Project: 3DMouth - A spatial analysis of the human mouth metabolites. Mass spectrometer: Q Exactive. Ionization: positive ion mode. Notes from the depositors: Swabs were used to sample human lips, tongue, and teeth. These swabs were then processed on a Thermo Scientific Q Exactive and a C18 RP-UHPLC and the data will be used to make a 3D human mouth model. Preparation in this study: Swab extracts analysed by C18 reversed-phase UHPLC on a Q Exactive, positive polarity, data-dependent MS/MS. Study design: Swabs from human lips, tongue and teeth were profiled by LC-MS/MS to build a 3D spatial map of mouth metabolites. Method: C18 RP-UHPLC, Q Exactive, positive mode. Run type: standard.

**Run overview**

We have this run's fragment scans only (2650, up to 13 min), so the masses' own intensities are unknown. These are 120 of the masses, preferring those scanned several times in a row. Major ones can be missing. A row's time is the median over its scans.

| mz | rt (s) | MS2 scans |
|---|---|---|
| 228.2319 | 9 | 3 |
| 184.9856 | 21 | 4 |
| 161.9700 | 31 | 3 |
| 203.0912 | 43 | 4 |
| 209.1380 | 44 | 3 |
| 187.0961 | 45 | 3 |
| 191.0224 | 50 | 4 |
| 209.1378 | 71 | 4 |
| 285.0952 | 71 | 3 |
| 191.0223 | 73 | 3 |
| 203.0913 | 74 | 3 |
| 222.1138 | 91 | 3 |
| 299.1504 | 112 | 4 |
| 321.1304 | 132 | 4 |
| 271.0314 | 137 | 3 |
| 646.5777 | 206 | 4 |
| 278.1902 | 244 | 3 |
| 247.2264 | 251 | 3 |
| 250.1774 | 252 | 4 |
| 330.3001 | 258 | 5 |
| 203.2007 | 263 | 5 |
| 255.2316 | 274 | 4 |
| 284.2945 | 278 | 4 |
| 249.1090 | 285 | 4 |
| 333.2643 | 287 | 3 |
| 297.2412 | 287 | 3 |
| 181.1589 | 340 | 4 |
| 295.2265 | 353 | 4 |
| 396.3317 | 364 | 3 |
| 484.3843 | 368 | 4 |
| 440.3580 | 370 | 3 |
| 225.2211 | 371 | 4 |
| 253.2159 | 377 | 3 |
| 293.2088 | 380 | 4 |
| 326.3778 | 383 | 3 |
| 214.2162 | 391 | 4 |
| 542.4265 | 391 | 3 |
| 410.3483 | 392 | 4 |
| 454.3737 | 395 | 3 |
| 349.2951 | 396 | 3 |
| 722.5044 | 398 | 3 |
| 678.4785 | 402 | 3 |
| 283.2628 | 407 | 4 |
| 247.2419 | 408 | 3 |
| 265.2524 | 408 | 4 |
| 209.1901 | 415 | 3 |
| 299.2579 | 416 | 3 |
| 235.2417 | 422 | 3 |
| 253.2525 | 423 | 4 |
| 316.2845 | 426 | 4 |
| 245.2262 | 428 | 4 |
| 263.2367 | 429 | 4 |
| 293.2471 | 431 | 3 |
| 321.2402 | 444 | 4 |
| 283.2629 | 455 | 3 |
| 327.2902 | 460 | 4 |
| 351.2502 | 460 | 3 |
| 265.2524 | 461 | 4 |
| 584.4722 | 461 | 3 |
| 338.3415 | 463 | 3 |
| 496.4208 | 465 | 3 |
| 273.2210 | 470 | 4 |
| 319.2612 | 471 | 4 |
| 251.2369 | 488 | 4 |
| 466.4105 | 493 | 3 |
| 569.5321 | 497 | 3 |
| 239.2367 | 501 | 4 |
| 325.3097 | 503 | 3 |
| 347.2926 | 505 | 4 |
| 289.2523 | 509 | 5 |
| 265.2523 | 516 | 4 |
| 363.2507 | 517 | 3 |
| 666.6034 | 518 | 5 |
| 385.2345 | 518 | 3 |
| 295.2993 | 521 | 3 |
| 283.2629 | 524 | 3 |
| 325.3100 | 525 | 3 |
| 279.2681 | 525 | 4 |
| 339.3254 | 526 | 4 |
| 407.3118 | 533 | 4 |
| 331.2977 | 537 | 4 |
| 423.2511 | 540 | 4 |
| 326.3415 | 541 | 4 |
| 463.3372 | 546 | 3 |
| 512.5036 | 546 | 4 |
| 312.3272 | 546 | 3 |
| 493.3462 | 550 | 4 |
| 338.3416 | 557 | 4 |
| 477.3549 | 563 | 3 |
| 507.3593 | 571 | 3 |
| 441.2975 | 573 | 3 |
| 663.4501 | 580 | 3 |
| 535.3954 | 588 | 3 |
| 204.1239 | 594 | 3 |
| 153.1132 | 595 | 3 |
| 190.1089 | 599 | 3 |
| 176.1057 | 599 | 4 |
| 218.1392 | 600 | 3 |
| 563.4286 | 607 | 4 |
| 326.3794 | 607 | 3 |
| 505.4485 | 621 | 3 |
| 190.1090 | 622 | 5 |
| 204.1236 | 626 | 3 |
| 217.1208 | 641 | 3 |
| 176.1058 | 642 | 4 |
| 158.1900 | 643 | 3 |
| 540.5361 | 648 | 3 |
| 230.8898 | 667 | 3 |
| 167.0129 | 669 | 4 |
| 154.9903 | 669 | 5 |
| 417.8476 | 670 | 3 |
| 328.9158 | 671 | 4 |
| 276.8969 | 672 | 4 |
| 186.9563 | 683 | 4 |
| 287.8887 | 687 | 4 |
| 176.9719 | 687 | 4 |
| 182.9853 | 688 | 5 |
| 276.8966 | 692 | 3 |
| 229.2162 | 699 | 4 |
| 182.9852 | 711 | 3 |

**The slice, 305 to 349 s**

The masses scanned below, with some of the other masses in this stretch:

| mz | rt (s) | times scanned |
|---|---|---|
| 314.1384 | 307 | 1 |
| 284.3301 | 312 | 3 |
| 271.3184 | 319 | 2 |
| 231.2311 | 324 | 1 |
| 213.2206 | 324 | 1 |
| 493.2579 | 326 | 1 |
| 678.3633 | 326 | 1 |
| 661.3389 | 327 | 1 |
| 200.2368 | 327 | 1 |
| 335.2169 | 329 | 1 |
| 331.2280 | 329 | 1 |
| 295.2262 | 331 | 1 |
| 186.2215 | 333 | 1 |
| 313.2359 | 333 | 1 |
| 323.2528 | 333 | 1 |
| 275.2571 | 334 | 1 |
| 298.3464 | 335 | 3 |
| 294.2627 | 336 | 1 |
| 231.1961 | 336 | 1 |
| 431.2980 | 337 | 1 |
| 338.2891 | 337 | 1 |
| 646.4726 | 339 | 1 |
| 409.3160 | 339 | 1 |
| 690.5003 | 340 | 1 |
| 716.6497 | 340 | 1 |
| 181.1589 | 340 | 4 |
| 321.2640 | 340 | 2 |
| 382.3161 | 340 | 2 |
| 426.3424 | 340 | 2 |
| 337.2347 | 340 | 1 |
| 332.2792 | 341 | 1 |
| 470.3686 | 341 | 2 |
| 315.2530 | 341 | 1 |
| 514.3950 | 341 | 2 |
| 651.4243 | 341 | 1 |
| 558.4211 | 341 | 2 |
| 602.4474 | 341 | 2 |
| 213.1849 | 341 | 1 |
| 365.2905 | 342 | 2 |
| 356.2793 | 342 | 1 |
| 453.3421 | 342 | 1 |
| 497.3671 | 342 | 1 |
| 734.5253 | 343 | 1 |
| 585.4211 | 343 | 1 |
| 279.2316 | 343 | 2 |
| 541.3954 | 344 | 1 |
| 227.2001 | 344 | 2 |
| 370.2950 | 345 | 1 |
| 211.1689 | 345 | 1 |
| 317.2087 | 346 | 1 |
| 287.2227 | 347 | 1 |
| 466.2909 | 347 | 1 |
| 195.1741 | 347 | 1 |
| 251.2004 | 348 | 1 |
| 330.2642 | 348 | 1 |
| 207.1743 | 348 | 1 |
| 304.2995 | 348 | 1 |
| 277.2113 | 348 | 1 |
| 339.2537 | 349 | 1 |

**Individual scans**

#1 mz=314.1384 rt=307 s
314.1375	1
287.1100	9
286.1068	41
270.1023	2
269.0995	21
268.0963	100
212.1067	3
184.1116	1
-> C18H19NO4, seen as [M+H]+; assigned to Coumarin 314, CCOC(=O)c1cc2cc3c4c(c2oc1=O)CCCN4CCC3. (p = 0.94). Class: Coumarins and derivatives.
Candidates for C18H19NO4 [M+H]+, with the chance of each: Coumarin 314, CCOC(=O)c1cc2cc3c4c(c2oc1=O)CCCN4CCC3 0.94; something else 0.06
Annotated peaks: m/z 314.1375 precursor; m/z 286.1068 C16H16NO4+ (loss of C2H4); m/z 268.0963 C16H14NO3+ (loss of C2H6O)

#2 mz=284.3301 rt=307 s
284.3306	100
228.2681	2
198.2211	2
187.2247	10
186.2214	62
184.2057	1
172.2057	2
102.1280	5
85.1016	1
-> Best ion formula, uncertain: C19H42N+. (p = 0.77).
Annotated peaks: m/z 284.3306 precursor; m/z 186.2214 C12H28N+ (loss of C7H14); m/z 102.1280 C6H16N+ (loss of C13H26)

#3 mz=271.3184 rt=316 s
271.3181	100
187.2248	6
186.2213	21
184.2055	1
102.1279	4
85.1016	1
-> The ion is C18H40N+. (p = 0.94) Class: Organonitrogen compounds. The selected precursor is its M+1 isotope peak.

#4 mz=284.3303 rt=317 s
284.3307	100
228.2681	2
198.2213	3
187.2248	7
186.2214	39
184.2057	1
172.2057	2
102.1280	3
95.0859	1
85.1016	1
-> Best ion formula, uncertain: C19H42N+. (p = 0.77).
Annotated peaks: m/z 284.3307 precursor; m/z 228.2681 C15H34N+ (loss of C4H8); m/z 198.2213 C13H28N+ (loss of C6H14); m/z 186.2214 C12H28N+ (loss of C7H14); m/z 172.2057 C11H26N+ (loss of C8H16); m/z 102.1280 C6H16N+ (loss of C13H26)

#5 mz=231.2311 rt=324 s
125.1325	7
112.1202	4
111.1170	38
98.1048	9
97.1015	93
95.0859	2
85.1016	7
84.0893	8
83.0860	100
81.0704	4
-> Likely formula C14H30O2 ([M+H]+, ion C14H31O2+). (p = 0.99).
Annotated peaks: m/z 125.1325 C9H17+; m/z 111.1170 C8H15+; m/z 97.1015 C7H13+; m/z 85.1016 C6H13+ (loss of C8H18O2); m/z 83.0860 C6H11+

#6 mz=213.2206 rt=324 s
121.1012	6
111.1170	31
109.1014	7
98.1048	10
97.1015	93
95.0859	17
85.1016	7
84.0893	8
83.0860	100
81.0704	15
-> Elutes with scan 5, and together they fit one molecule, C14H30O2, as [M+H]+ there and [M+H-H2O]+ here. The ion is then C14H29O+.
Annotated peaks: m/z 111.1170 C8H15+ (loss of C6H14O); m/z 109.1014 C8H13+; m/z 97.1015 C7H13+ (loss of C7H16O); m/z 95.0859 C7H11+; m/z 85.1016 C6H13+ (loss of C8H16O); m/z 83.0860 C6H11+ (loss of C8H18O); m/z 81.0704 C6H9+

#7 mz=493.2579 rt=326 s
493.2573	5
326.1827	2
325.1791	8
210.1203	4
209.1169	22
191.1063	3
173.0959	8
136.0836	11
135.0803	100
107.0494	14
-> Likely formula C30H36O6 ([M+H]+, ion C30H37O6+). (p = 0.92). Class: Benzene and substituted derivatives.
Candidates for C30H36O6 [M+H]+, with the chance of each: C=C(C)c1ccc(OCC(O)COc2ccc(C(C)(C)c3ccc(OCC(O)CO)cc3)cc2)cc1 (in silico) 0.18; something else 0.82
Annotated peaks: m/z 493.2573 precursor; m/z 325.1791 C21H25O3+ (loss of C9H12O3); m/z 209.1169 C12H17O3+; m/z 173.0959 C12H13O+; m/z 135.0803 C9H11O+; m/z 107.0494 C7H7O+

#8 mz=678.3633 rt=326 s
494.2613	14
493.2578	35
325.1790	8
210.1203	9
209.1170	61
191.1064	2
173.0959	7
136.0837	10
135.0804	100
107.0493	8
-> [M+NH4]+ of C39H48O9; best candidate, uncertain: CC(C)(c1ccc(OCC(O)CO)cc1)c1ccc(OCC(O)COc2ccc(C(C)(C)c3ccc(OCC(O)CO)cc3)cc2)cc1. (p = 0.56). Class: Benzene and substituted derivatives.
Candidates for C39H48O9 [M+NH4]+, with the chance of each: CC(C)(c1ccc(OCC(O)CO)cc1)c1ccc(OCC(O)COc2ccc(C(C)(C)c3ccc(OCC(O)CO)cc3)cc2)cc1 0.56; COC(O)COc1ccc(C(C)(C)c2ccc(OCC(O)COc3ccc(C(C)(C)c4ccc(OCC(O)OC)cc4)cc3)cc2)cc1 0.09; something else 0.35
Annotated peaks: m/z 493.2578 C30H37O6+ (loss of C9H15NO3); m/z 325.1790 C21H25O3+; m/z 209.1170 C12H17O3+; m/z 173.0959 C12H13O+; m/z 135.0804 C9H11O+; m/z 107.0493 C7H7O+

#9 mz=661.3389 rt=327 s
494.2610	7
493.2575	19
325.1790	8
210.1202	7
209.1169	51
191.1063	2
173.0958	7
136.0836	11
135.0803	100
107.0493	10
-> Appears at about the same time as scan 8, and together they fit one molecule, C39H48O9, as [M+NH4]+ there and [M+H]+ here. [M+H]+ of C39H48O9; best candidate, uncertain: CC(C)(c1ccc(OCC(O)CO)cc1)c1ccc(OCC(O)COc2ccc(C(C)(C)c3ccc(OCC(O)CO)cc3)cc2)cc1. (p = 0.66). Class: Benzene and substituted derivatives.
Candidates for C39H48O9 [M+H]+, with the chance of each: CC(C)(c1ccc(OCC(O)CO)cc1)c1ccc(OCC(O)COc2ccc(C(C)(C)c3ccc(OCC(O)CO)cc3)cc2)cc1 0.66; COC(O)COc1ccc(C(C)(C)c2ccc(OCC(O)COc3ccc(C(C)(C)c4ccc(OCC(O)OC)cc4)cc3)cc2)cc1 0.11; something else 0.23
Annotated peaks: m/z 493.2575 C30H37O6+ (loss of C9H12O3); m/z 325.1790 C21H25O3+; m/z 209.1169 C12H17O3+; m/z 173.0958 C12H13O+; m/z 135.0803 C9H11O+; m/z 107.0493 C7H7O+

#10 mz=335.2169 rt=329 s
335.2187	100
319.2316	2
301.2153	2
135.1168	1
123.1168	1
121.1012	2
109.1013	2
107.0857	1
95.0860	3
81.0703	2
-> Low-mass fragments fit 135.1168 C10H15+, 121.1012 C9H13+, 109.1013 C8H13+, 107.0857 C8H11+, 95.0860 C7H11+, 81.0703 C6H9+. Tentative formulas, best first: C15H31N2O6+, score 0.09.

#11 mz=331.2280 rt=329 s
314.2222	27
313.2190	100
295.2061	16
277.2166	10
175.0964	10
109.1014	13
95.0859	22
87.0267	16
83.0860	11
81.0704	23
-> Likely formula C18H34O3S ([M+H]+, ion C18H35O3S+). (p = 0.78).
Candidates for C18H34O3S [M+H]+, with the chance of each: O=C(O)CCCCCCCC1CCC(CCCCCCO)S1 (in silico) 0.07; 8-[3-[(2R)-2-hydroxyoctyl]thiiran-2-yl]octanoic acid, CCCCCCC(O)CC1SC1CCCCCCCC(=O)O 0.04; something else 0.89
Annotated peaks: m/z 313.2190 C18H33O2S+ (loss of H2O); m/z 277.2166 C18H29O2+; m/z 109.1014 C8H13+; m/z 95.0859 C7H11+; m/z 87.0267 C4H7S+; m/z 83.0860 C6H11+; m/z 81.0704 C6H9+

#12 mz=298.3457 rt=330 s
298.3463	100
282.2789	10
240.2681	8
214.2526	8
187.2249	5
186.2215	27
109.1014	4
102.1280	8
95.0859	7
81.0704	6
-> Best ion formula, uncertain: C20H44N+. (p = 0.68).
Annotated peaks: m/z 298.3463 precursor; m/z 240.2681 C16H34N+ (loss of C4H10); m/z 214.2526 C14H32N+ (loss of C6H12); m/z 186.2215 C12H28N+ (loss of C8H16); m/z 102.1280 C6H16N+ (loss of C14H28)

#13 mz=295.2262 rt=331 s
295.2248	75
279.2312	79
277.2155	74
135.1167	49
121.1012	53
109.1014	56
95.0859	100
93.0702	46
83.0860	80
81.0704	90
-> [M+H]+ of C18H30O3. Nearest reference: FA 18:3;O; the fit is partial. The places of the oxygens and of any double bond are not determined. Belongs to fatty acid.
Annotated peaks: m/z 295.2248 precursor; m/z 277.2155 C18H29O2+ (loss of H2O); m/z 135.1167 C10H15+ (loss of C8H16O3); m/z 121.1012 C9H13+ (loss of C9H18O3); m/z 109.1014 C8H13+ (loss of C10H18O3); m/z 95.0859 C7H11+; m/z 93.0702 C7H9+; m/z 83.0860 C6H11+; m/z 81.0704 C6H9+

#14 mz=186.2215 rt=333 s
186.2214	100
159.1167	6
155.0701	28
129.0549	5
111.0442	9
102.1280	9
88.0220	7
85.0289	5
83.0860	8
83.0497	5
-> The ion is C12H28N+. May be an in-source fragment.

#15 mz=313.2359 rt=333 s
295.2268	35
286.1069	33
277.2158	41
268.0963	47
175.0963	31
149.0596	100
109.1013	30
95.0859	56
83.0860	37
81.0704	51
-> Best ion formula, uncertain: C18H33O4+. (p = 0.86).
Annotated peaks: m/z 295.2268 C18H31O3+ (loss of H2O); m/z 277.2158 C18H29O2+ (loss of 2 H2O); m/z 175.0963 C8H15O4+ (loss of C10H18); m/z 149.0596 C9H9O2+; m/z 109.1013 C8H13+; m/z 95.0859 C7H11+; m/z 83.0860 C6H11+; m/z 81.0704 C6H9+

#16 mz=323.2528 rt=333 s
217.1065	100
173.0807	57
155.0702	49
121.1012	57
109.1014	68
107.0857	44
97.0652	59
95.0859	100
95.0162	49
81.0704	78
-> Low-mass fragments fit 121.1012 C9H13+, 109.1014 C8H13+, 107.0857 C8H11+, 97.0652 C6H9O+, 95.0859 C7H11+, 81.0704 C6H9+.

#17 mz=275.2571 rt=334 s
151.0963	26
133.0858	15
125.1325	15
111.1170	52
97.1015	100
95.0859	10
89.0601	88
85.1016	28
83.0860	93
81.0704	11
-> Low-mass fragments fit 133.0858 C6H13O3+, 89.0601 C4H9O2+, 85.1016 C6H13+. Commonly read as 133.0858 (polyethylene glycol unit), 89.0601 (polyethylene glycol unit), though other structures fit.

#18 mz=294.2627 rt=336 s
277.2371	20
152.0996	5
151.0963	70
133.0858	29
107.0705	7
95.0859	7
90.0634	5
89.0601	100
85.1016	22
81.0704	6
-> Likely formula C15H32O4 ([M+NH4]+, ion C15H36NO4+). (p = 0.96). Class: Organooxygen compounds.
Candidates for C15H32O4 [M+NH4]+, with the chance of each: 2-[2-(2-nonoxyethoxy)ethoxy]ethanol, CCCCCCCCCOCCOCCOCCO 0.45; 2-[2-[2-(7-methyloctoxy)ethoxy]ethoxy]ethanol, CC(C)CCCCCCOCCOCCOCCO 0.04; something else 0.51
Annotated peaks: m/z 277.2371 C15H33O4+ (loss of NH3); m/z 151.0963 C6H15O4+ (loss of C9H21N); m/z 107.0705 C4H11O3+ (loss of C11H25NO); m/z 95.0859 C7H11+; m/z 85.1016 C6H13+; m/z 81.0704 C6H9+

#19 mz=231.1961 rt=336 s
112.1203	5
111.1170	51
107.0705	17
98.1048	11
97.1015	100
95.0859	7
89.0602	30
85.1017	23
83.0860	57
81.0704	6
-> Likely formula C13H26O3 ([M+H]+, ion C13H27O3+). (p = 0.94).
Candidates for C13H26O3 [M+H]+, with the chance of each: 2-hydroxydodecyl formate, CCCCCCCCCCC(O)COC=O 0.10; Tridecanoic acid, 2-hydroxy-, (2R)-, CCCCCCCCCCCC(O)C(=O)O 0.03; something else 0.87
Annotated peaks: m/z 111.1170 C8H15+ (loss of C5H12O3); m/z 107.0705 C4H11O3+ (loss of C9H16); m/z 97.1015 C7H13+ (loss of C6H14O3); m/z 95.0859 C7H11+; m/z 85.1017 C6H13+ (loss of C7H14O3); m/z 83.0860 C6H11+ (loss of C7H16O3); m/z 81.0704 C6H9+

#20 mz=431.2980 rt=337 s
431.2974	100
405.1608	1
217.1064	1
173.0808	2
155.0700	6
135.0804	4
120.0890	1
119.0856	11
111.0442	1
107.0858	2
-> Likely formula C21H44O7 ([M+Na]+, ion C21H44NaO7+). (p = 0.91). Class: Organooxygen compounds. Another ion of the same compound would help confirm this.
Annotated peaks: m/z 431.2974 precursor; m/z 217.1064 C10H17O5+; m/z 173.0808 C8H13O4+; m/z 155.0700 C8H11O3+; m/z 135.0804 C9H11O+; m/z 119.0856 C9H11+; m/z 111.0442 C6H7O2+; m/z 107.0858 C8H11+

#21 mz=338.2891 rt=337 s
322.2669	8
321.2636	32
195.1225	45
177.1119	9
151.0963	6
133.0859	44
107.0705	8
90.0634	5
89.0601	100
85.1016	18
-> Likely formula C17H36O5 ([M+NH4]+, ion C17H40NO5+). (p = 0.99). Class: Organooxygen compounds.
Candidates for C17H36O5 [M+NH4]+, with the chance of each: 2-[2-[2-(2-nonoxyethoxy)ethoxy]ethoxy]ethanol, CCCCCCCCCOCCOCCOCCOCCO 0.34; 2-[2-[2-[2-(7-methyloctoxy)ethoxy]ethoxy]ethoxy]ethanol, CC(C)CCCCCCOCCOCCOCCOCCO 0.06; something else 0.60
Annotated peaks: m/z 321.2636 C17H37O5+ (loss of NH3); m/z 195.1225 C8H19O5+ (loss of C9H21N); m/z 151.0963 C6H15O4+ (loss of C11H25NO); m/z 107.0705 C4H11O3+; m/z 85.1016 C6H13+

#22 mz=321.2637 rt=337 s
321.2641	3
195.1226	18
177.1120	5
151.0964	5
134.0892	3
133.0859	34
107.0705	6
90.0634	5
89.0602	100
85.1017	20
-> Likely formula C17H36O5 ([M+H]+, ion C17H37O5+). (p = 0.99). Class: Organooxygen compounds.
Candidates for C17H36O5 [M+H]+, with the chance of each: 2-[2-[2-(2-nonoxyethoxy)ethoxy]ethoxy]ethanol, CCCCCCCCCOCCOCCOCCOCCO 0.49; 2-[2-[2-[2-(7-methyloctoxy)ethoxy]ethoxy]ethoxy]ethanol, CC(C)CCCCCCOCCOCCOCCOCCO 0.04; 2-[2-[2-[2-(2-methyloctoxy)ethoxy]ethoxy]ethoxy]ethanol, CCCCCCC(C)COCCOCCOCCOCCO 0.04; 2-[2-[2-[2-(3-methyloctoxy)ethoxy]ethoxy]ethoxy]ethanol, CCCCCC(C)CCOCCOCCOCCOCCO 0.04; 2-[2-[2-[2-(6-methyloctoxy)ethoxy]ethoxy]ethoxy]ethanol, CCC(C)CCCCCOCCOCCOCCOCCO 0.03; something else 0.36
Annotated peaks: m/z 321.2641 precursor; m/z 195.1226 C8H19O5+ (loss of C9H18); m/z 151.0964 C6H15O4+ (loss of C11H22O); m/z 107.0705 C4H11O3+; m/z 85.1017 C6H13+

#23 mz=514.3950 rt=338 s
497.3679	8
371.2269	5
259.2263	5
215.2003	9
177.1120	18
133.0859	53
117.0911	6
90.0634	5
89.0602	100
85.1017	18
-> [M+NH4]+ of C25H52O9; best candidate, uncertain: CCCCCCCCCOCCOCCOCCOCCOCCOCCOCCOCCO. (p = 0.65). Class: Organooxygen compounds.
Candidates for C25H52O9 [M+NH4]+, with the chance of each: CCCCCCCCCOCCOCCOCCOCCOCCOCCOCCOCCO 0.65; something else 0.35
Annotated peaks: m/z 497.3679 C25H53O9+ (loss of NH3); m/z 371.2269 C16H35O9+ (loss of C9H21N); m/z 259.2263 C15H31O3+; m/z 215.2003 C13H27O2+; m/z 177.1120 C8H17O4+; m/z 133.0859 C6H13O3+; m/z 117.0911 C6H13O2+; m/z 89.0602 C4H9O2+; m/z 85.1017 C6H13+

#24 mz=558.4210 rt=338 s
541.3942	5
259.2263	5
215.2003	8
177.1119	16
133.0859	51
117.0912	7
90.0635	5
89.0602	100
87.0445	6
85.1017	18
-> [M+NH4]+ of C27H56O10; best candidate, uncertain: CCCCCCCCCOCCOCCOCCOCCOCCOCCOCCOCCOCCO. (p = 0.70). Class: Organooxygen compounds.
Candidates for C27H56O10 [M+NH4]+, with the chance of each: CCCCCCCCCOCCOCCOCCOCCOCCOCCOCCOCCOCCO 0.70; something else 0.30
Annotated peaks: m/z 541.3942 C27H57O10+ (loss of NH3); m/z 259.2263 C15H31O3+; m/z 215.2003 C13H27O2+; m/z 177.1119 C8H17O4+; m/z 133.0859 C6H13O3+; m/z 117.0912 C6H13O2+; m/z 89.0602 C4H9O2+; m/z 87.0445 C4H7O2+; m/z 85.1017 C6H13+

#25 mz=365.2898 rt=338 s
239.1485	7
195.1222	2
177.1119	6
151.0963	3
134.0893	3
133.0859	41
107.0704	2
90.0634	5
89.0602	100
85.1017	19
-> Likely formula C19H40O6 ([M+H]+, ion C19H41O6+). (p = 0.99). Class: Organooxygen compounds.
Candidates for C19H40O6 [M+H]+, with the chance of each: 3,6,9,12,15-Pentaoxatetracosan-1-ol, CCCCCCCCCOCCOCCOCCOCCOCCO 0.44; CCCCCC(C)CCOCCOCCOCCOCCOCCO 0.06; CCCCCCC(C)COCCOCCOCCOCCOCCO 0.04; CC(C)CCCCCCOCCOCCOCCOCCOCCO 0.04; CCC(C)CCCCCOCCOCCOCCOCCOCCO 0.03; something else 0.39
Annotated peaks: m/z 239.1485 C10H23O6+ (loss of C9H18); m/z 177.1119 C8H17O4+ (loss of C11H24O2); m/z 133.0859 C6H13O3+; m/z 89.0602 C4H9O2+; m/z 85.1017 C6H13+

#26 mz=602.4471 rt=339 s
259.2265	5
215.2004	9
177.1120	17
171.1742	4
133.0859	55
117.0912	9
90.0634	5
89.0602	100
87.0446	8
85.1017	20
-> Level 3: related to the [M+NH4]+ ion of Polidocanol, CCCCCCCCCCCCOCCOCCOCCOCCOCCOCCOCCOCCOCCO, with +O -CH2 (+1.9793 Da). Likely C29H60O11, observed as [M+NH4]+. Treat the relationship as a lead only.
Annotated peaks: m/z 259.2265 C15H31O3+; m/z 215.2004 C13H27O2+; m/z 177.1120 C8H17O4+; m/z 171.1742 C11H23O+; m/z 133.0859 C6H13O3+; m/z 117.0912 C6H13O2+; m/z 89.0602 C4H9O2+; m/z 87.0446 C4H7O2+; m/z 85.1017 C6H13+

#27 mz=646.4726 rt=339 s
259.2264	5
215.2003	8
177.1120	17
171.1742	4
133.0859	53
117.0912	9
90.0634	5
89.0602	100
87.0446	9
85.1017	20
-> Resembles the [M+NH4]+ spectrum of Polidocanol (CCCCCCCCCCCCOCCOCCOCCOCCOCCOCCOCCOCCOCCO, m/z 600.4681); the precursor differs by +CH2O2. Ion C31H68NO12+, neutral C31H64O12. Treat the relationship as a lead only.
Annotated peaks: m/z 259.2264 C15H31O3+; m/z 215.2003 C13H27O2+; m/z 177.1120 C8H17O4+; m/z 133.0859 C6H13O3+; m/z 117.0912 C6H13O2+; m/z 89.0602 C4H9O2+; m/z 87.0446 C4H7O2+; m/z 85.1017 C6H13+

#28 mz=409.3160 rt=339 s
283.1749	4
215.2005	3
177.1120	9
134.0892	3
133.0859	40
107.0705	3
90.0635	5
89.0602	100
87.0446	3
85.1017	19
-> Comes out with scan 20, and the two masses fit one molecule, C21H44O7, as [M+Na]+ there and [M+H]+ here. The ion is then C21H45O7+.
Candidates for C21H44O7 [M+H]+, with the chance of each: CCCCCCCCCOCCOCCOCCOCCOCCOCCO 0.49; something else 0.51
Annotated peaks: m/z 177.1120 C8H17O4+; m/z 133.0859 C6H13O3+; m/z 89.0602 C4H9O2+; m/z 85.1017 C6H13+

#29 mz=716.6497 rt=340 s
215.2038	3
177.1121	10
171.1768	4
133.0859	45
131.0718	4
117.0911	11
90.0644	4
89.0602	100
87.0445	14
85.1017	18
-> Low-mass fragments fit 133.0859 C6H13O3+, 117.0911 C6H13O2+, 89.0602 C4H9O2+, 87.0445 C4H7O2+, 85.1017 C6H13+. Commonly read as 133.0859 (polyethylene glycol unit), 89.0602 (polyethylene glycol unit), though other structures fit.

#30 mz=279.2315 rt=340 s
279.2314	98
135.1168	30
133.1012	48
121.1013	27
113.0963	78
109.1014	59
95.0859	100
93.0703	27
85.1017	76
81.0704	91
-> The ion is C18H31O2+. (p = 1.00).
Annotated peaks: m/z 279.2314 precursor; m/z 135.1168 C10H15+ (loss of C8H16O2); m/z 133.1012 C10H13+ (loss of C8H18O2); m/z 121.1013 C9H13+ (loss of C9H18O2); m/z 113.0963 C7H13O+ (loss of C11H18O); m/z 109.1014 C8H13+ (loss of C10H18O2); m/z 95.0859 C7H11+ (loss of C11H20O2); m/z 93.0703 C7H9+ (loss of C11H22O2); m/z 85.1017 C6H13+ (loss of C12H18O2); m/z 81.0704 C6H9+ (loss of C12H22O2)

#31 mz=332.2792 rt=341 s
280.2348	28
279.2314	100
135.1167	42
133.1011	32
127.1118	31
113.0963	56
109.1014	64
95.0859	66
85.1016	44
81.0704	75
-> Likely formula C18H34O4 ([M+NH4]+, ion C18H38NO4+). (p = 0.76).
Annotated peaks: m/z 279.2314 C18H31O2+ (loss of 2 H2O + NH3); m/z 135.1167 C10H15+; m/z 133.1011 C10H13+; m/z 127.1118 C8H15O+; m/z 113.0963 C7H13O+; m/z 109.1014 C8H13+; m/z 95.0859 C7H11+; m/z 85.1016 C6H13+; m/z 81.0704 C6H9+

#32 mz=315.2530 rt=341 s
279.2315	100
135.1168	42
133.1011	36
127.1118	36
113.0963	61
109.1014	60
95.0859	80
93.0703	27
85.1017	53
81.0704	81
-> Appears at about the same time as scan 31, and the two masses fit one molecule, C18H34O4, as [M+NH4]+ there and [M+H]+ here. The ion is then C18H35O4+.
Candidates for C18H34O4 [M+H]+, with the chance of each: 18-hydroxy-(9,10)-epoxy-octadecanoate, O=C(O)CCCCCCCC1OC1CCCCCCCCO 0.10; something else 0.90
Annotated peaks: m/z 279.2315 C18H31O2+ (loss of 2 H2O); m/z 135.1168 C10H15+; m/z 133.1011 C10H13+; m/z 127.1118 C8H15O+ (loss of C10H20O3); m/z 113.0963 C7H13O+; m/z 109.1014 C8H13+; m/z 95.0859 C7H11+; m/z 93.0703 C7H9+; m/z 85.1017 C6H13+; m/z 81.0704 C6H9+

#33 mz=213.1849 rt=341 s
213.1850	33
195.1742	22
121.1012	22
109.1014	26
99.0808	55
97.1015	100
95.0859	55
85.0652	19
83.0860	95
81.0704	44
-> Tentatively delta-Tridecalactone, CCCCCCCCC1CCCC(=O)O1 or a related isomer (C13H24O2, [M+H]+). (p = 0.56). Class: Lactones.
Annotated peaks: m/z 213.1850 precursor; m/z 195.1742 C13H23O+ (loss of H2O); m/z 109.1014 C8H13+ (loss of C5H12O2); m/z 99.0808 C6H11O+ (loss of C7H14O); m/z 97.1015 C7H13+ (loss of C6H12O2); m/z 95.0859 C7H11+ (loss of C6H14O2); m/z 85.0652 C5H9O+ (loss of C8H16O); m/z 83.0860 C6H11+ (loss of C7H14O2); m/z 81.0704 C6H9+ (loss of C7H16O2)

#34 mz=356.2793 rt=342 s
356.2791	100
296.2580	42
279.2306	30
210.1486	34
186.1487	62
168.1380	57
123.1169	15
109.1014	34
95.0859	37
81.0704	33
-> The ion is C20H38NO4+. (p = 0.98).
Annotated peaks: m/z 356.2791 precursor; m/z 296.2580 C18H34NO2+ (loss of C2H4O2); m/z 210.1486 C12H20NO2+ (loss of C8H18O2); m/z 186.1487 C10H20NO2+ (loss of C10H18O2); m/z 168.1380 C10H18NO+ (loss of C10H20O3); m/z 109.1014 C8H13+; m/z 95.0859 C7H11+; m/z 81.0704 C6H9+

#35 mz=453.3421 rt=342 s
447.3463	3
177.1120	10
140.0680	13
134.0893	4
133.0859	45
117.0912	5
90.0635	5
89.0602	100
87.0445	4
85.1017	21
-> [M+H]+ of C23H48O8; best candidate, uncertain: CCCCCCCCCOCCOCCOCCOCCOCCOCCOCCO. (p = 0.51). Class: Organooxygen compounds.
Candidates for C23H48O8 [M+H]+, with the chance of each: CCCCCCCCCOCCOCCOCCOCCOCCOCCOCCO 0.51; CC(C)CCCCCCOCCOCCOCCOCCOCCOCCOCCO (in silico) 0.03; something else 0.46
Annotated peaks: m/z 177.1120 C8H17O4+; m/z 133.0859 C6H13O3+; m/z 117.0912 C6H13O2+; m/z 89.0602 C4H9O2+; m/z 85.1017 C6H13+

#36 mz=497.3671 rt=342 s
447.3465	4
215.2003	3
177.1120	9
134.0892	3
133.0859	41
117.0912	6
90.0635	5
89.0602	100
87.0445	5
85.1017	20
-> Appears at about the same time as scan 23, and the two masses fit one molecule, C25H52O9, as [M+NH4]+ there and [M+H]+ here. The ion is then C25H53O9+.
Annotated peaks: m/z 177.1120 C8H17O4+; m/z 133.0859 C6H13O3+; m/z 117.0912 C6H13O2+; m/z 89.0602 C4H9O2+; m/z 87.0445 C4H7O2+; m/z 85.1017 C6H13+

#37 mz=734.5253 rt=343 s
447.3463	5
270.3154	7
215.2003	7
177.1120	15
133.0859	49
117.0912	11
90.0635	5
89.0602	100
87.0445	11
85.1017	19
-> Tentatively CCCCCCCCCOCCOCCOCCOCCOCCOCCOCCOCCOCCOCCOCCOCCOCCO or a related isomer (C35H72O14, [M+NH4]+). (p = 0.52). Class: Organooxygen compounds.
Candidates for C35H72O14 [M+NH4]+, with the chance of each: CCCCCCCCCOCCOCCOCCOCCOCCOCCOCCOCCOCCOCCOCCOCCOCCO 0.40; something else 0.60
Annotated peaks: m/z 270.3154 C18H40N+; m/z 215.2003 C13H27O2+; m/z 177.1120 C8H17O4+; m/z 133.0859 C6H13O3+; m/z 117.0912 C6H13O2+; m/z 89.0602 C4H9O2+; m/z 87.0445 C4H7O2+; m/z 85.1017 C6H13+

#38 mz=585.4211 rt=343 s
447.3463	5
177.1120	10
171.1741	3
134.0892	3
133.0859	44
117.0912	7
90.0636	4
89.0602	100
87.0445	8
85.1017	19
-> Elutes with scan 26, and the two masses fit one molecule, C29H60O11, as [M+NH4]+ there and [M+H]+ here. So this ion is probably C29H61O11+.
Candidates for C29H60O11 [M+H]+, with the chance of each: CCCCCCCCCOCCOCCOCCOCCOCCOCCOCCOCCOCCOCCO 0.49; something else 0.51
Annotated peaks: m/z 177.1120 C8H17O4+; m/z 133.0859 C6H13O3+; m/z 117.0912 C6H13O2+; m/z 89.0602 C4H9O2+; m/z 87.0445 C4H7O2+; m/z 85.1017 C6H13+

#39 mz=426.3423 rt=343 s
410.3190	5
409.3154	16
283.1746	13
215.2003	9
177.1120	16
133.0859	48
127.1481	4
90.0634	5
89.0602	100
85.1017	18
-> Elutes with scan 20, and the two masses fit one molecule, C21H44O7, as [M+Na]+ there and [M+NH4]+ here. [M+NH4]+ of C21H44O7; best candidate, uncertain: CCCCCCCCCOCCOCCOCCOCCOCCOCCO. (p = 0.66). Class: Organooxygen compounds.
Candidates for C21H44O7 [M+NH4]+, with the chance of each: CCCCCCCCCOCCOCCOCCOCCOCCOCCO 0.66; something else 0.34
Annotated peaks: m/z 409.3154 C21H45O7+ (loss of NH3); m/z 283.1746 C12H27O7+ (loss of C9H21N); m/z 215.2003 C13H27O2+; m/z 177.1120 C8H17O4+; m/z 133.0859 C6H13O3+; m/z 89.0602 C4H9O2+; m/z 85.1017 C6H13+

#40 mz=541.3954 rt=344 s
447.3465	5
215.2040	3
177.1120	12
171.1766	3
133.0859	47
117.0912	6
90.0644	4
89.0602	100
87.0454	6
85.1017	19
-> Comes out with scan 24, and together they fit one molecule, C27H56O10, as [M+NH4]+ there and [M+H]+ here. Tentatively CCCCCCCCCOCCOCCOCCOCCOCCOCCOCCOCCOCCO or a related isomer (C27H56O10, [M+H]+). (p = 0.52). Class: Organooxygen compounds.
Candidates for C27H56O10 [M+H]+, with the chance of each: CCCCCCCCCOCCOCCOCCOCCOCCOCCOCCOCCOCCO 0.41; something else 0.59
Annotated peaks: m/z 177.1120 C8H17O4+; m/z 133.0859 C6H13O3+; m/z 117.0912 C6H13O2+; m/z 89.0602 C4H9O2+; m/z 85.1017 C6H13+

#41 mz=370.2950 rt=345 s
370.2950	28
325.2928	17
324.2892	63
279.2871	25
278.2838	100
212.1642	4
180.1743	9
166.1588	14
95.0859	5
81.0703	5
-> The ion is C21H40NO4+. (p = 1.00). Class: Carboxylic acids and derivatives.
Annotated peaks: m/z 370.2950 precursor; m/z 324.2892 C20H38NO2+ (loss of CH2O2); m/z 278.2838 C19H36N+ (loss of C2H4O4); m/z 180.1743 C12H22N+ (loss of C9H18O4); m/z 166.1588 C11H20N+; m/z 95.0859 C7H11+; m/z 81.0703 C6H9+

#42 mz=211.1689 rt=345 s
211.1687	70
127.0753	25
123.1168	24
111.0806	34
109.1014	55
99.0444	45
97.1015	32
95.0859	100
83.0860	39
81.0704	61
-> Likely formula C13H22O2 ([M+H]+, ion C13H23O2+). (p = 0.85).
Annotated peaks: m/z 211.1687 precursor; m/z 127.0753 C7H11O2+ (loss of C6H12); m/z 111.0806 C7H11O+ (loss of C6H12O); m/z 109.1014 C8H13+ (loss of C5H10O2); m/z 99.0444 C5H7O2+ (loss of C8H16); m/z 97.1015 C7H13+ (loss of C6H10O2); m/z 95.0859 C7H11+ (loss of C6H12O2); m/z 83.0860 C6H11+ (loss of C7H12O2); m/z 81.0704 C6H9+ (loss of C7H14O2)

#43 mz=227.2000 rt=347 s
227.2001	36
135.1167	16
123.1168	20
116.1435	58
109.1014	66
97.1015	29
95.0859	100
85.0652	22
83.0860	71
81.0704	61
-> Likely formula C14H26O2 ([M+H]+, ion C14H27O2+). (p = 0.94).
Annotated peaks: m/z 227.2001 precursor; m/z 109.1014 C8H13+ (loss of C6H14O2); m/z 97.1015 C7H13+ (loss of C7H14O2); m/z 95.0859 C7H11+ (loss of C7H16O2); m/z 85.0652 C5H9O+ (loss of C9H18O); m/z 83.0860 C6H11+ (loss of C8H16O2); m/z 81.0704 C6H9+ (loss of C8H18O2)

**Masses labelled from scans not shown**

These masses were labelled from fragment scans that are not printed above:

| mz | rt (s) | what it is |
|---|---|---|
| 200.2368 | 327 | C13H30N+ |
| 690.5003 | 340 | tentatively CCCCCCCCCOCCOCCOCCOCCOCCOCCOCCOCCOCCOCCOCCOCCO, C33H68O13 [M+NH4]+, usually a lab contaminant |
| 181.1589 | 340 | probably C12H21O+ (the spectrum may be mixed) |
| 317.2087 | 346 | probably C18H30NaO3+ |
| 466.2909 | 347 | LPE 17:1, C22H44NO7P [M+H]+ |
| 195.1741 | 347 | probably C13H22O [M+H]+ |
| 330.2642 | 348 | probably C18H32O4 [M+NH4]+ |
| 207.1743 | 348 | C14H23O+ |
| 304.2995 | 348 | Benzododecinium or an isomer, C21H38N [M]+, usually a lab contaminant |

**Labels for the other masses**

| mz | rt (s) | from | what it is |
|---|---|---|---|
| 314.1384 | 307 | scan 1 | Coumarin 314, C18H19NO4 [M+H]+, usually a lab contaminant |
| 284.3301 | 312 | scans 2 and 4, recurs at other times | tentatively C19H42N+ (perhaps background, or a peak's tail) |
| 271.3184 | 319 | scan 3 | perhaps an isotope peak of C18H40N+ |
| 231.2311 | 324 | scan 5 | probably C14H30O2 [M+H]+ |
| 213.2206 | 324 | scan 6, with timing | probably [M+H-H2O]+ of the molecule that gives 231.2311 (C14H30O2) |
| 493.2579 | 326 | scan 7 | probably C30H36O6 [M+H]+ |
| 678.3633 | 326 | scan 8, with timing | probably [M+NH4]+ of the molecule that gives 661.3389 (C39H48O9), usually a lab contaminant |
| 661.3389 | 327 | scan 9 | tentatively CC(C)(c1ccc(OCC(O)CO)cc1)c1ccc(OCC(O)COc2ccc(C(C)(C)c3ccc(OCC(O)CO)cc3)cc2)cc1, C39H48O9 [M+H]+, usually a lab contaminant |
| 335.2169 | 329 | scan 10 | unknown |
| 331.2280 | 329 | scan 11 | probably C18H34O3S [M+H]+ |
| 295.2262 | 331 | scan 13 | tentatively FA 18:3;O or an isomer, C18H30O3 [M+H]+ |
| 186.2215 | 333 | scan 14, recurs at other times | probably C12H28N+ (perhaps background, or a peak's tail) |
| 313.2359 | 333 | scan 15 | tentatively C18H33O4+ |
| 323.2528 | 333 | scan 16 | unknown |
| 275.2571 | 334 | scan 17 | unknown |
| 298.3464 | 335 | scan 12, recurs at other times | tentatively C20H44N+ (perhaps background, or a peak's tail) |
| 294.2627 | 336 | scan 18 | probably C15H32O4 [M+NH4]+, in a PEG-type series, so probably a contaminant |
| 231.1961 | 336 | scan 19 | probably C13H26O3 [M+H]+ |
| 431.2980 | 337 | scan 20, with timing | probably [M+Na]+ of the molecule that gives 426.3424 (tentatively CCCCCCCCCOCCOCCOCCOCCOCCOCCO), usually a lab contaminant |
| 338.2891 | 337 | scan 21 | probably C17H36O5 [M+NH4]+, in a PEG-type series, so probably a contaminant |
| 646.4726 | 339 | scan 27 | probably C31H64O12 [M+NH4]+, in a PEG-type series, so probably a contaminant |
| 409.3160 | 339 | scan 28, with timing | probably [M+H]+ of the molecule that gives 426.3424 (tentatively CCCCCCCCCOCCOCCOCCOCCOCCOCCO), usually a lab contaminant |
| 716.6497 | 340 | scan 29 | unknown |
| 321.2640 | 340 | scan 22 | probably C17H36O5 [M+H]+, in a PEG-type series, so probably a contaminant |
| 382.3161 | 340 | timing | probably [M+NH4]+ of the molecule that gives 365.2905 (C19H40O6), in a PEG-type series, so probably a contaminant |
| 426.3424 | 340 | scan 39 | tentatively CCCCCCCCCOCCOCCOCCOCCOCCOCCO, C21H44O7 [M+NH4]+, usually a lab contaminant |
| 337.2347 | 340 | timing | probably [M+Na]+ of the molecule that gives 315.2530 (C18H34O4) |
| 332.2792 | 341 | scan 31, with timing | probably [M+NH4]+ of the molecule that gives 315.2530 (C18H34O4) |
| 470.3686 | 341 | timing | probably [M+NH4]+ of the molecule that gives 453.3421 (tentatively CCCCCCCCCOCCOCCOCCOCCOCCOCCOCCO), usually a lab contaminant |
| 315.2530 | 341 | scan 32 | probably C18H34O4 [M+H]+ |
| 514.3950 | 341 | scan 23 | tentatively CCCCCCCCCOCCOCCOCCOCCOCCOCCOCCOCCO, C25H52O9 [M+NH4]+, usually a lab contaminant |
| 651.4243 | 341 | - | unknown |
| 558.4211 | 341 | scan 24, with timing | probably [M+NH4]+ of the molecule that gives 541.3954 (tentatively CCCCCCCCCOCCOCCOCCOCCOCCOCCOCCOCCOCCO or an isomer), usually a lab contaminant |
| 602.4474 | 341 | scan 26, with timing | probably [M+NH4]+ of the molecule that gives 585.4211 (C29H60O11) |
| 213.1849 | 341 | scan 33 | tentatively delta-Tridecalactone or an isomer, C13H24O2 [M+H]+ |
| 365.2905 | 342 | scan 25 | probably C19H40O6 [M+H]+, in a PEG-type series, so probably a contaminant |
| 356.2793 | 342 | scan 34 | C20H38NO4+ |
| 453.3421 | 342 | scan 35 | tentatively CCCCCCCCCOCCOCCOCCOCCOCCOCCOCCO, C23H48O8 [M+H]+, usually a lab contaminant |
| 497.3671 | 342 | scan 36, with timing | probably [M+H]+ of the molecule that gives 514.3950 (tentatively CCCCCCCCCOCCOCCOCCOCCOCCOCCOCCOCCO), usually a lab contaminant |
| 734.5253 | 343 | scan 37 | tentatively CCCCCCCCCOCCOCCOCCOCCOCCOCCOCCOCCOCCOCCOCCOCCOCCO or an isomer, C35H72O14 [M+NH4]+, usually a lab contaminant |
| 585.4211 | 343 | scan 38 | probably C29H60O11 [M+H]+ |
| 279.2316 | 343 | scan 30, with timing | probably [M+H-2H2O]+ of the molecule that gives 315.2530 (C18H34O4) |
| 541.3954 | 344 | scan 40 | tentatively CCCCCCCCCOCCOCCOCCOCCOCCOCCOCCOCCOCCO or an isomer, C27H56O10 [M+H]+, usually a lab contaminant |
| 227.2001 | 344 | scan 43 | probably C14H26O2 [M+H]+ |
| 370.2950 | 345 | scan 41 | C21H40NO4+ |
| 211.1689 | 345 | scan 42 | probably C13H22O2 [M+H]+ |
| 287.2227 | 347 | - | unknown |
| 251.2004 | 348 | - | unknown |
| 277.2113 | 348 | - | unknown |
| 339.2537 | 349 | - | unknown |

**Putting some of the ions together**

- At 324 s, 2 masses probably come from one molecule, C14H30O2: 231.2311 [M+H]+ and 213.2206 [M+H-H2O]+.
- At 327 s, 2 masses probably come from one molecule, tentatively CC(C)(c1ccc(OCC(O)CO)cc1)c1ccc(OCC(O)COc2ccc(C(C)(C)c3ccc(OCC(O)CO)cc3)cc2)cc1 (C39H48O9), usually a lab contaminant: 661.3389 [M+H]+ and 678.3633 [M+NH4]+.
- At 340 s, 3 masses probably come from one molecule, tentatively CCCCCCCCCOCCOCCOCCOCCOCCOCCO (C21H44O7), usually a lab contaminant: 426.3424 [M+NH4]+, 409.3160 [M+H]+ and 431.2980 [M+Na]+.
- At 341 s, 4 masses probably come from one molecule, C18H34O4: 315.2530 [M+H]+, 337.2347 [M+Na]+, 332.2792 [M+NH4]+ and 279.2316 [M+H-2H2O]+.
- At 341 s, 2 masses probably come from one molecule, tentatively CCCCCCCCCOCCOCCOCCOCCOCCOCCOCCOCCO (C25H52O9), usually a lab contaminant: 514.3950 [M+NH4]+ and 497.3671 [M+H]+.
- At 342 s, 2 masses probably come from one molecule, C19H40O6, in a PEG-type series, so probably a contaminant: 365.2905 [M+H]+ and 382.3161 [M+NH4]+.
- At 342 s, 2 masses probably come from one molecule, tentatively CCCCCCCCCOCCOCCOCCOCCOCCOCCOCCO (C23H48O8), usually a lab contaminant: 453.3421 [M+H]+ and 470.3686 [M+NH4]+.
- At 343 s, 2 masses probably come from one molecule, C29H60O11: 585.4211 [M+H]+ and 602.4474 [M+NH4]+.
- At 344 s, 2 masses probably come from one molecule, tentatively CCCCCCCCCOCCOCCOCCOCCOCCOCCOCCOCCOCCO or an isomer (C27H56O10), usually a lab contaminant: 541.3954 [M+H]+ and 558.4211 [M+NH4]+.